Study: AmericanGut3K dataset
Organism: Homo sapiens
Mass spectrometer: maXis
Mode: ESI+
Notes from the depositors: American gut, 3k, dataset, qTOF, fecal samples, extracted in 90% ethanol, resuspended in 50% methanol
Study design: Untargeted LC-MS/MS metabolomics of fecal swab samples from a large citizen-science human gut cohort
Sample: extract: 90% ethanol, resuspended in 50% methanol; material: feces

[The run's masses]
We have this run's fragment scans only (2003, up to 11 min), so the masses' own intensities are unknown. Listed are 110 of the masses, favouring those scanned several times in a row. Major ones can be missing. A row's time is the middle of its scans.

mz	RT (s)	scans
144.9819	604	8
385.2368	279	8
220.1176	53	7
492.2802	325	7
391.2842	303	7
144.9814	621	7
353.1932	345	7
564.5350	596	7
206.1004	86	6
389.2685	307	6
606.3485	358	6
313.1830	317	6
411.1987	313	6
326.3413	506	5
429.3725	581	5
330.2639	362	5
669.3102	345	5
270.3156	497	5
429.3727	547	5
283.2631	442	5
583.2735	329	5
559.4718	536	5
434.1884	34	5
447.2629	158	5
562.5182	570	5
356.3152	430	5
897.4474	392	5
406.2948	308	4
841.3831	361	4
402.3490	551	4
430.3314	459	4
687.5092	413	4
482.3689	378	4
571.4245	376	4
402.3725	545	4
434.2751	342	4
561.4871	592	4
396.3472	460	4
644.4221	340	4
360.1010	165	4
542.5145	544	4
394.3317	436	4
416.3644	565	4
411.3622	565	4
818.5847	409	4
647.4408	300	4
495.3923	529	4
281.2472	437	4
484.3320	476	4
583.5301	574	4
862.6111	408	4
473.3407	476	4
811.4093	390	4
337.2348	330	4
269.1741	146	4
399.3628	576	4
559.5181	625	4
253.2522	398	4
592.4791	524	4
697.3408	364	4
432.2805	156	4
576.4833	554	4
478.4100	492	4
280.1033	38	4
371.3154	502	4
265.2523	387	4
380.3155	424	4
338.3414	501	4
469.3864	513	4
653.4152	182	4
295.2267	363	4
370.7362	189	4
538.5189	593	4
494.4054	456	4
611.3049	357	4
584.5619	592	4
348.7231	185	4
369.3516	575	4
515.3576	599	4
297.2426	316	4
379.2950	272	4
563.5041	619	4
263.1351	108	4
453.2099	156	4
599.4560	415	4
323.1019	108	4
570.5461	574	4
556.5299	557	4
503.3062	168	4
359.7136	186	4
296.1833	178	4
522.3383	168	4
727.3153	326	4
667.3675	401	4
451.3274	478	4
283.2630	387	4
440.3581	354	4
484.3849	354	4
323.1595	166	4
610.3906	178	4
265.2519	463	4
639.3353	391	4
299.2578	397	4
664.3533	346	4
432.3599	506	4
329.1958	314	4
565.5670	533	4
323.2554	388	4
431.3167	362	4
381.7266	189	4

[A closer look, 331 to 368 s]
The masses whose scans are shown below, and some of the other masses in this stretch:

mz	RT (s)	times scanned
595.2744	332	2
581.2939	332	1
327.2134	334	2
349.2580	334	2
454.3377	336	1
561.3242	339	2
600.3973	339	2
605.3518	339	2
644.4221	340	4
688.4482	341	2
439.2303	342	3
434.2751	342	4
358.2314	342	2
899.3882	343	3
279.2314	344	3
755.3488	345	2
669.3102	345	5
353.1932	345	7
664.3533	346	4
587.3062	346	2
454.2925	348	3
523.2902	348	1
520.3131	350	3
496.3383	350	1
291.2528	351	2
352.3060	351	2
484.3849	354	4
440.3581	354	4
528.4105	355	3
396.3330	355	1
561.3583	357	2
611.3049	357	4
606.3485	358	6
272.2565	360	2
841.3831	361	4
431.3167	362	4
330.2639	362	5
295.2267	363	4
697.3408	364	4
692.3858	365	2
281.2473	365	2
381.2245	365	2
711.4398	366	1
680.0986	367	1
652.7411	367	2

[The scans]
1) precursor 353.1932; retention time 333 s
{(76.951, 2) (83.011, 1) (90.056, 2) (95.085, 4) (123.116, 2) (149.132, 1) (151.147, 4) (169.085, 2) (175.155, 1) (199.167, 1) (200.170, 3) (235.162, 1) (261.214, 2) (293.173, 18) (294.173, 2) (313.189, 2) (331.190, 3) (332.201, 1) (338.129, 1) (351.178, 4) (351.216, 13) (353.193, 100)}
Ion formula probably C17H30NaO6+.

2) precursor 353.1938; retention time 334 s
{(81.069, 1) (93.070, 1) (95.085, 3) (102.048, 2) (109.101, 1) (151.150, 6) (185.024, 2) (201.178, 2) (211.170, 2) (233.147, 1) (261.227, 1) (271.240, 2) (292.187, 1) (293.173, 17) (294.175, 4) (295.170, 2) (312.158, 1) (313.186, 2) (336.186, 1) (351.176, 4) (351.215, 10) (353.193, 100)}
Ion formula probably C17H30NaO6+. This scan alone may not settle the call.

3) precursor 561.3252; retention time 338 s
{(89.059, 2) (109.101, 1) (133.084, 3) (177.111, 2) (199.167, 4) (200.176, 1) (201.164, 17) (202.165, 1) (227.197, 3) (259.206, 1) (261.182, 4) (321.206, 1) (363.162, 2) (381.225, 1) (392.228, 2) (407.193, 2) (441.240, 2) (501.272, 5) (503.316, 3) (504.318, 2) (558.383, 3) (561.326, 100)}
Ion formula probably C26H50NaO11+. This scan alone may not settle the call.
Fragment ions: m/z 89.059 C4H9O2+; m/z 109.101 C8H13+; m/z 201.164 C15H21+; m/z 261.182 C15H26NaO2+; m/z 363.162 C14H28NaO9+; m/z 381.225 C19H34NaO6+; m/z 561.326 C26H50NaO11+ (precursor)
Structure candidates for C26H50O11 [M+Na]+, most likely first: 10% CCCCCCCCCC(=O)OCCOCCOCCOCCOCCOCCOCCOCC(=O)O; 90% something else

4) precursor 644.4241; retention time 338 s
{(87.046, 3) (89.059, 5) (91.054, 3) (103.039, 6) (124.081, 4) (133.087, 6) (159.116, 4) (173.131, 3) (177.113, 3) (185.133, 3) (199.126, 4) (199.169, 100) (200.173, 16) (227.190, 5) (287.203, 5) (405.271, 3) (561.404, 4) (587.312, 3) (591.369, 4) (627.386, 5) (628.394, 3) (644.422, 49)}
Small ions: 103.039 C4H7O3+. Formula candidates: C32H64NNaO8P+ 0.21.

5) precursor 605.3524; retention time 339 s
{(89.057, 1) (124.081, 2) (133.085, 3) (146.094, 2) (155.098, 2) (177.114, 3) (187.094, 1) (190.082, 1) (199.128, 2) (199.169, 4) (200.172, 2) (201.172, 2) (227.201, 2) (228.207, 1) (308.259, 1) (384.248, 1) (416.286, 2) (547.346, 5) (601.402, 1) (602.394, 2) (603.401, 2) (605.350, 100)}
Ion formula probably C28H54NaO12+. This scan alone may not settle the call.

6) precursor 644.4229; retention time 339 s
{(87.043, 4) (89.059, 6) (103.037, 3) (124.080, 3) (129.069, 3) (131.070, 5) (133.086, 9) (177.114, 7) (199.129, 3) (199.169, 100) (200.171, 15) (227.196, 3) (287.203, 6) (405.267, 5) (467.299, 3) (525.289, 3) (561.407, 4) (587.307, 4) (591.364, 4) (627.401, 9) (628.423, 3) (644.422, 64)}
Ion formula probably C30H62NO13+. This scan alone may not settle the call.
Fragment ions: m/z 89.059 C4H9O2+; m/z 131.070 C6H11O3+; m/z 199.169 C12H23O2+; m/z 644.422 C30H62NO13+ (precursor)

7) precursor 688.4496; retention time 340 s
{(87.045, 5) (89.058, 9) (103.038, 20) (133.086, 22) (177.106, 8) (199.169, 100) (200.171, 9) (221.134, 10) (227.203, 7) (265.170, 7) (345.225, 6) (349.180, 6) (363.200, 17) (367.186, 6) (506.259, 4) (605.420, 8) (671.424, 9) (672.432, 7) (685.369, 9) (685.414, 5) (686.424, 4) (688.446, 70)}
Ion formula probably C32H66NO14+. This scan alone may not settle the call.
Fragment ions: m/z 87.045 C4H7O2+; m/z 103.038 C4H7O3+; m/z 199.169 C12H23O2+; m/z 349.180 C23H25O3+; m/z 363.200 C17H31O8+; m/z 688.446 C32H66NO14+ (precursor)

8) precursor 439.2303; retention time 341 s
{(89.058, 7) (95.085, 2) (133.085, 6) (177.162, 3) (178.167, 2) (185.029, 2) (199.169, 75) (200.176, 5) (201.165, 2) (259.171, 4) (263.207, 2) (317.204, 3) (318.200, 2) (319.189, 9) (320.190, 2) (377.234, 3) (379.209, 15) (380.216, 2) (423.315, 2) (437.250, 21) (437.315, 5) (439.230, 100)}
Composition C21H36NaO8+; not identified further. This scan alone may not settle the call.
Fragment ions: m/z 199.169 C12H23O2+; m/z 319.189 C19H27O4+; m/z 379.209 C19H32NaO6+; m/z 439.230 C21H36NaO8+ (precursor)

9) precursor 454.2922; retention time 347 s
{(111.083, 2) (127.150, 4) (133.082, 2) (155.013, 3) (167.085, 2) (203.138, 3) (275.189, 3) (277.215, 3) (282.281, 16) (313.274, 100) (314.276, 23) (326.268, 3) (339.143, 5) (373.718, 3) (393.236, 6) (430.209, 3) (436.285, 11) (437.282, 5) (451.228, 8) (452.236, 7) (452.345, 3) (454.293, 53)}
lysophosphatidylethanolamine; LPE 16:0; C21H44NO7P; [M+H]+. Branching and the place of the chain on the backbone are not determined.

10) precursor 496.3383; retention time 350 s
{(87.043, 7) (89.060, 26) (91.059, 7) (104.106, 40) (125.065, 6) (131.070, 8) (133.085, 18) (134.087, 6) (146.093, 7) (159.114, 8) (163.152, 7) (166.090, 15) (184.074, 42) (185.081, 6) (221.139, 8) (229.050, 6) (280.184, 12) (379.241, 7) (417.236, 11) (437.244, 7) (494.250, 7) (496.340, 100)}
LPC 16:0, C24H50NO7P, [M+H]+; lysophosphatidylcholine by its class-specific fragments.
Fragment ions: m/z 87.043 C4H7O2+; m/z 131.070 C6H11O3+; m/z 185.081 C9H13O4+; m/z 496.340 C24H51NO7P+ (precursor)

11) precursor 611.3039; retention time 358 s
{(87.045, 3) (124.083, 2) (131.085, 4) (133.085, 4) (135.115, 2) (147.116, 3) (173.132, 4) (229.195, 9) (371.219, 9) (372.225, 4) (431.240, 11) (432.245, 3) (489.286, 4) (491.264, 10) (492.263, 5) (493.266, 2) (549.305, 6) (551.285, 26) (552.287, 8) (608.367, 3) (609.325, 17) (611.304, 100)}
Ion formula probably C29H48NaO12+. This scan alone may not settle the call.
Fragment ions: m/z 131.085 C10H11+; m/z 147.116 C11H15+; m/z 173.132 C13H17+; m/z 229.195 C17H25+; m/z 371.219 C21H32NaO4+; m/z 431.240 C23H36NaO6+; m/z 491.264 C27H39O8+; m/z 551.285 C29H43O10+; m/z 611.304 C29H48NaO12+ (precursor)

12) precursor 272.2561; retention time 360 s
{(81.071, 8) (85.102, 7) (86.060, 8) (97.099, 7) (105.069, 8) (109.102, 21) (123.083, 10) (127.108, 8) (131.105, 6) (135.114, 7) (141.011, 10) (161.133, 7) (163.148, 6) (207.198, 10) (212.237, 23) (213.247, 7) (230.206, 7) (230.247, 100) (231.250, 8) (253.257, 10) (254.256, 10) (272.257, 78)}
Unknown.

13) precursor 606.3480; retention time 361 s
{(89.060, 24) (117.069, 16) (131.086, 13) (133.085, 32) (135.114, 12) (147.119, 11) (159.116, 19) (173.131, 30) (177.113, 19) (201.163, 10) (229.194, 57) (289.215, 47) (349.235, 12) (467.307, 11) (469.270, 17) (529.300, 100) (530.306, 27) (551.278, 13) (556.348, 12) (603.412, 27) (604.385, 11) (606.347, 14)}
Ion formula probably C29H52NO12+.
Fragment ions: m/z 89.060 C4H9O2+; m/z 117.069 C9H9+; m/z 131.086 C10H11+; m/z 159.116 C12H15+; m/z 173.131 C13H17+; m/z 201.163 C15H21+; m/z 289.215 C19H29O2+; m/z 529.300 C27H45O10+; m/z 606.347 C29H52NO12+ (precursor)

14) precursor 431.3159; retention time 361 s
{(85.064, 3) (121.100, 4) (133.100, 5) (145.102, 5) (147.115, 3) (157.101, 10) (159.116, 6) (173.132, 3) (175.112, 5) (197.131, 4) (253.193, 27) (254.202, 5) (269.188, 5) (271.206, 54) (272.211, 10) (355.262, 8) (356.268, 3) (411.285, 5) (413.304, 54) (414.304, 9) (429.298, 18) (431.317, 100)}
Likely formula C27H42O4 ([M+H]+, ion C27H43O4+).
Fragment ions: m/z 121.100 C9H13+; m/z 145.102 C11H13+; m/z 157.101 C12H13+; m/z 159.116 C12H15+; m/z 173.132 C13H17+; m/z 175.112 C12H15O+; m/z 271.206 C19H27O+; m/z 355.262 C24H35O2+; m/z 413.304 C27H41O3+; m/z 431.317 C27H43O4+ (precursor)

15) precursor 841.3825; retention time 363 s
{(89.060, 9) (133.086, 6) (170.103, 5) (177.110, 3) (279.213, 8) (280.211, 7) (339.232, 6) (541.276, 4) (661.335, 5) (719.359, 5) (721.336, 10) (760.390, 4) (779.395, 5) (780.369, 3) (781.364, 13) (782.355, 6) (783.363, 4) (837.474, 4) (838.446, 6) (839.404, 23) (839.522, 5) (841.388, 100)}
Ion formula probably C41H54N8NaO10+. This scan alone may not settle the call.
Fragment ions: m/z 170.103 C6H12N5O+; m/z 279.213 C10H27N6O3+; m/z 280.211 C13H30NO5+; m/z 339.232 C23H31O2+; m/z 719.359 C35H50N7NaO8+•; m/z 780.369 C40H51N7NaO8+; m/z 781.364 C39H50N8NaO8+; m/z 841.388 C41H54N8NaO10+ (precursor)

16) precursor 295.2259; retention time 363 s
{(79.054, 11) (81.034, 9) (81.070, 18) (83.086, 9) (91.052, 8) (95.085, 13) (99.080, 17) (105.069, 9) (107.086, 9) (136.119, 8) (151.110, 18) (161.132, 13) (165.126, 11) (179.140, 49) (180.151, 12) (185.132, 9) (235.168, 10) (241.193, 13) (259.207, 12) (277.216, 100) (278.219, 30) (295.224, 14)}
Composition C18H31O3+; not identified further.
Fragment ions: m/z 79.054 C6H7+; m/z 81.034 C5H5O+; m/z 81.070 C6H9+; m/z 83.086 C6H11+; m/z 95.085 C7H11+; m/z 99.080 C6H11O+; m/z 105.069 C8H9+; m/z 161.132 C12H17+; m/z 235.168 C15H23O2+; m/z 277.216 C18H29O2+; m/z 295.224 C18H31O3+ (precursor)

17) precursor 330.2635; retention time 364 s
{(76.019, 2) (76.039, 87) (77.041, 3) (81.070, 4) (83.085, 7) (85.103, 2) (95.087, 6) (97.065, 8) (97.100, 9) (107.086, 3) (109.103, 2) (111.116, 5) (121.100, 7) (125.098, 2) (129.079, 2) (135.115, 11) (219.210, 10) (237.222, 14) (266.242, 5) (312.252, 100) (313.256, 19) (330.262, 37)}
Level 2: 3-hydroxyhexadecanoyl glycine | C18H35NO4 | [M+H]+ | CCCCCCCCCCCCCC(O)CC(=O)NCC(=O)O The spectrum does not place double bonds or branches.
Fragment ions: m/z 76.039 C2H6NO2+; m/z 81.070 C6H9+; m/z 83.085 C6H11+; m/z 97.065 C6H9O+; m/z 97.100 C7H13+; m/z 111.116 C8H15+; m/z 121.100 C9H13+; m/z 219.210 C16H27+; m/z 312.252 C18H34NO3+; m/z 330.262 C18H36NO4+ (precursor)

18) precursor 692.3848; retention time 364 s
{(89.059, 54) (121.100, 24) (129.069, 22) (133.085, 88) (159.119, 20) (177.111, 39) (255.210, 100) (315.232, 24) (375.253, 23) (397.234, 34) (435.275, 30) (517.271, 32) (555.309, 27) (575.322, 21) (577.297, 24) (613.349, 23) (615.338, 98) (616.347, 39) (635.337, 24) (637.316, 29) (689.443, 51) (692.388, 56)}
Ion formula probably C33H58NO14+. This scan alone may not settle the call.
Fragment ions: m/z 89.059 C4H9O2+; m/z 121.100 C9H13+; m/z 129.069 C10H9+; m/z 255.210 C19H27+; m/z 315.232 C21H31O2+; m/z 375.253 C23H35O4+; m/z 575.322 C32H47O9+; m/z 615.338 C31H51O12+; m/z 692.388 C33H58NO14+ (precursor)

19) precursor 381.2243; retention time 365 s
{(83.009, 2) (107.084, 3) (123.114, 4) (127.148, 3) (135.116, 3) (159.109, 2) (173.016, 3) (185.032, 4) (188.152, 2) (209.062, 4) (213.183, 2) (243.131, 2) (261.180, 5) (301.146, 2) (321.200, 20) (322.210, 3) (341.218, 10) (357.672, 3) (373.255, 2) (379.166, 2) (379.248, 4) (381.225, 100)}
Ion formula probably C19H34NaO6+.

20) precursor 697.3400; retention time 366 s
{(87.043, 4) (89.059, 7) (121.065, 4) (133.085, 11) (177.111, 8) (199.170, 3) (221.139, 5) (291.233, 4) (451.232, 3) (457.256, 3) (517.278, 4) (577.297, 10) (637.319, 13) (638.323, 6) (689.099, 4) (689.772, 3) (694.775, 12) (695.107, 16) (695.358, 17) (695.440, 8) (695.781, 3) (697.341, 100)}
Ion formula probably C33H54NaO14+. This scan alone may not settle the call.

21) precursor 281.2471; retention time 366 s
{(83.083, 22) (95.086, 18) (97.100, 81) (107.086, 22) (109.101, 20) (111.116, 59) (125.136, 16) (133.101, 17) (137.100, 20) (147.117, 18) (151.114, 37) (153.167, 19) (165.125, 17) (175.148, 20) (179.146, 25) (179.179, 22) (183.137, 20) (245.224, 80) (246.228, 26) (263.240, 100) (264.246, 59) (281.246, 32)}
Composition C18H33O2+; not identified further. This scan alone may not settle the call.

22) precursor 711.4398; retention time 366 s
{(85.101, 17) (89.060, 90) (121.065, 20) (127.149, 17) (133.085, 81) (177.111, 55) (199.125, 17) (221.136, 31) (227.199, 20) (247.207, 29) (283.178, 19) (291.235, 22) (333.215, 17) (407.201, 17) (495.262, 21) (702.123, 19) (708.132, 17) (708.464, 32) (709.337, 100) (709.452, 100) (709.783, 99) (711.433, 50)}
Small ions: 121.065 C8H9O+, 89.060 C4H9O2+, 85.101 C6H13+. Possible markers: 89.060 (polyethylene glycol unit).

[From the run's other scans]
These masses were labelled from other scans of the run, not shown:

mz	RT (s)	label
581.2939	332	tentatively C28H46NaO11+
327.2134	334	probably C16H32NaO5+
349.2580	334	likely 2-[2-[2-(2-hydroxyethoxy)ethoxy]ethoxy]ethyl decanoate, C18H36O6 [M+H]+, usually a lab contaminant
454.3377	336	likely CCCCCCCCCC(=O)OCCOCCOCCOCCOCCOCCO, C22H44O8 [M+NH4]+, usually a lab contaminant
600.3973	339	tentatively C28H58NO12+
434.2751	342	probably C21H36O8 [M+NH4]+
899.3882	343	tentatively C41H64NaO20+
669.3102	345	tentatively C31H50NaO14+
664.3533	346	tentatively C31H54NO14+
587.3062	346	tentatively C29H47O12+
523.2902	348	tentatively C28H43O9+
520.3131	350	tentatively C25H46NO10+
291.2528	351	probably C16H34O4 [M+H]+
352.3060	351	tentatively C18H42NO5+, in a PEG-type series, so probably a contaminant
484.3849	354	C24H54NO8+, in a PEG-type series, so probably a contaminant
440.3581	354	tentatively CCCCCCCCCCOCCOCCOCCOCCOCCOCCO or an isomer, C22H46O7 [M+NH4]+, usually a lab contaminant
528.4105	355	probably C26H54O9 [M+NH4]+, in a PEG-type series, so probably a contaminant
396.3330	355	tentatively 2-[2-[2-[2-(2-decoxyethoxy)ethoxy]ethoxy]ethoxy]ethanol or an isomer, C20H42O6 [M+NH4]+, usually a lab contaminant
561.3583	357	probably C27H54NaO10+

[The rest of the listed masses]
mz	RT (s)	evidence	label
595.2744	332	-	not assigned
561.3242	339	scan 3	tentatively C26H50NaO11+
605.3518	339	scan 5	tentatively C28H54NaO12+
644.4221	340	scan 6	tentatively C30H62NO13+
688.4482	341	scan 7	tentatively C32H66NO14+
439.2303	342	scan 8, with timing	probably [M+Na]+ of the molecule that gives 434.2751 (C21H36O8)
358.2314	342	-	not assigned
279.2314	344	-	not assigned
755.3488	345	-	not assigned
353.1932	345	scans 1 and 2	tentatively C17H30NaO6+
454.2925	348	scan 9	LPE 16:0, C21H44NO7P [M+H]+
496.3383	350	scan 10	LPC 16:0, C24H50NO7P [M+H]+
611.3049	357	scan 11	tentatively C29H48NaO12+
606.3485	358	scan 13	tentatively C29H52NO12+
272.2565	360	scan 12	not assigned
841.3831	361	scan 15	tentatively C41H54N8NaO10+
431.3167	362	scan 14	probably C27H42O4 [M+H]+
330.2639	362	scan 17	putatively 3-hydroxyhexadecanoyl glycine or an isomer, C18H35NO4 [M+H]+
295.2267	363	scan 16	C18H31O3+
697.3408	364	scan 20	tentatively C33H54NaO14+
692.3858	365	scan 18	tentatively C33H58NO14+
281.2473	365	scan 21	probably C18H33O2+
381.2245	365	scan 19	tentatively C19H34NaO6+
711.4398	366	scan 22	not assigned
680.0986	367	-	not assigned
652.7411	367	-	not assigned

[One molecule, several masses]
- At 342 s, 2 masses probably come from one molecule, C21H36O8: 434.2751 [M+NH4]+ and 439.2303 [M+Na]+.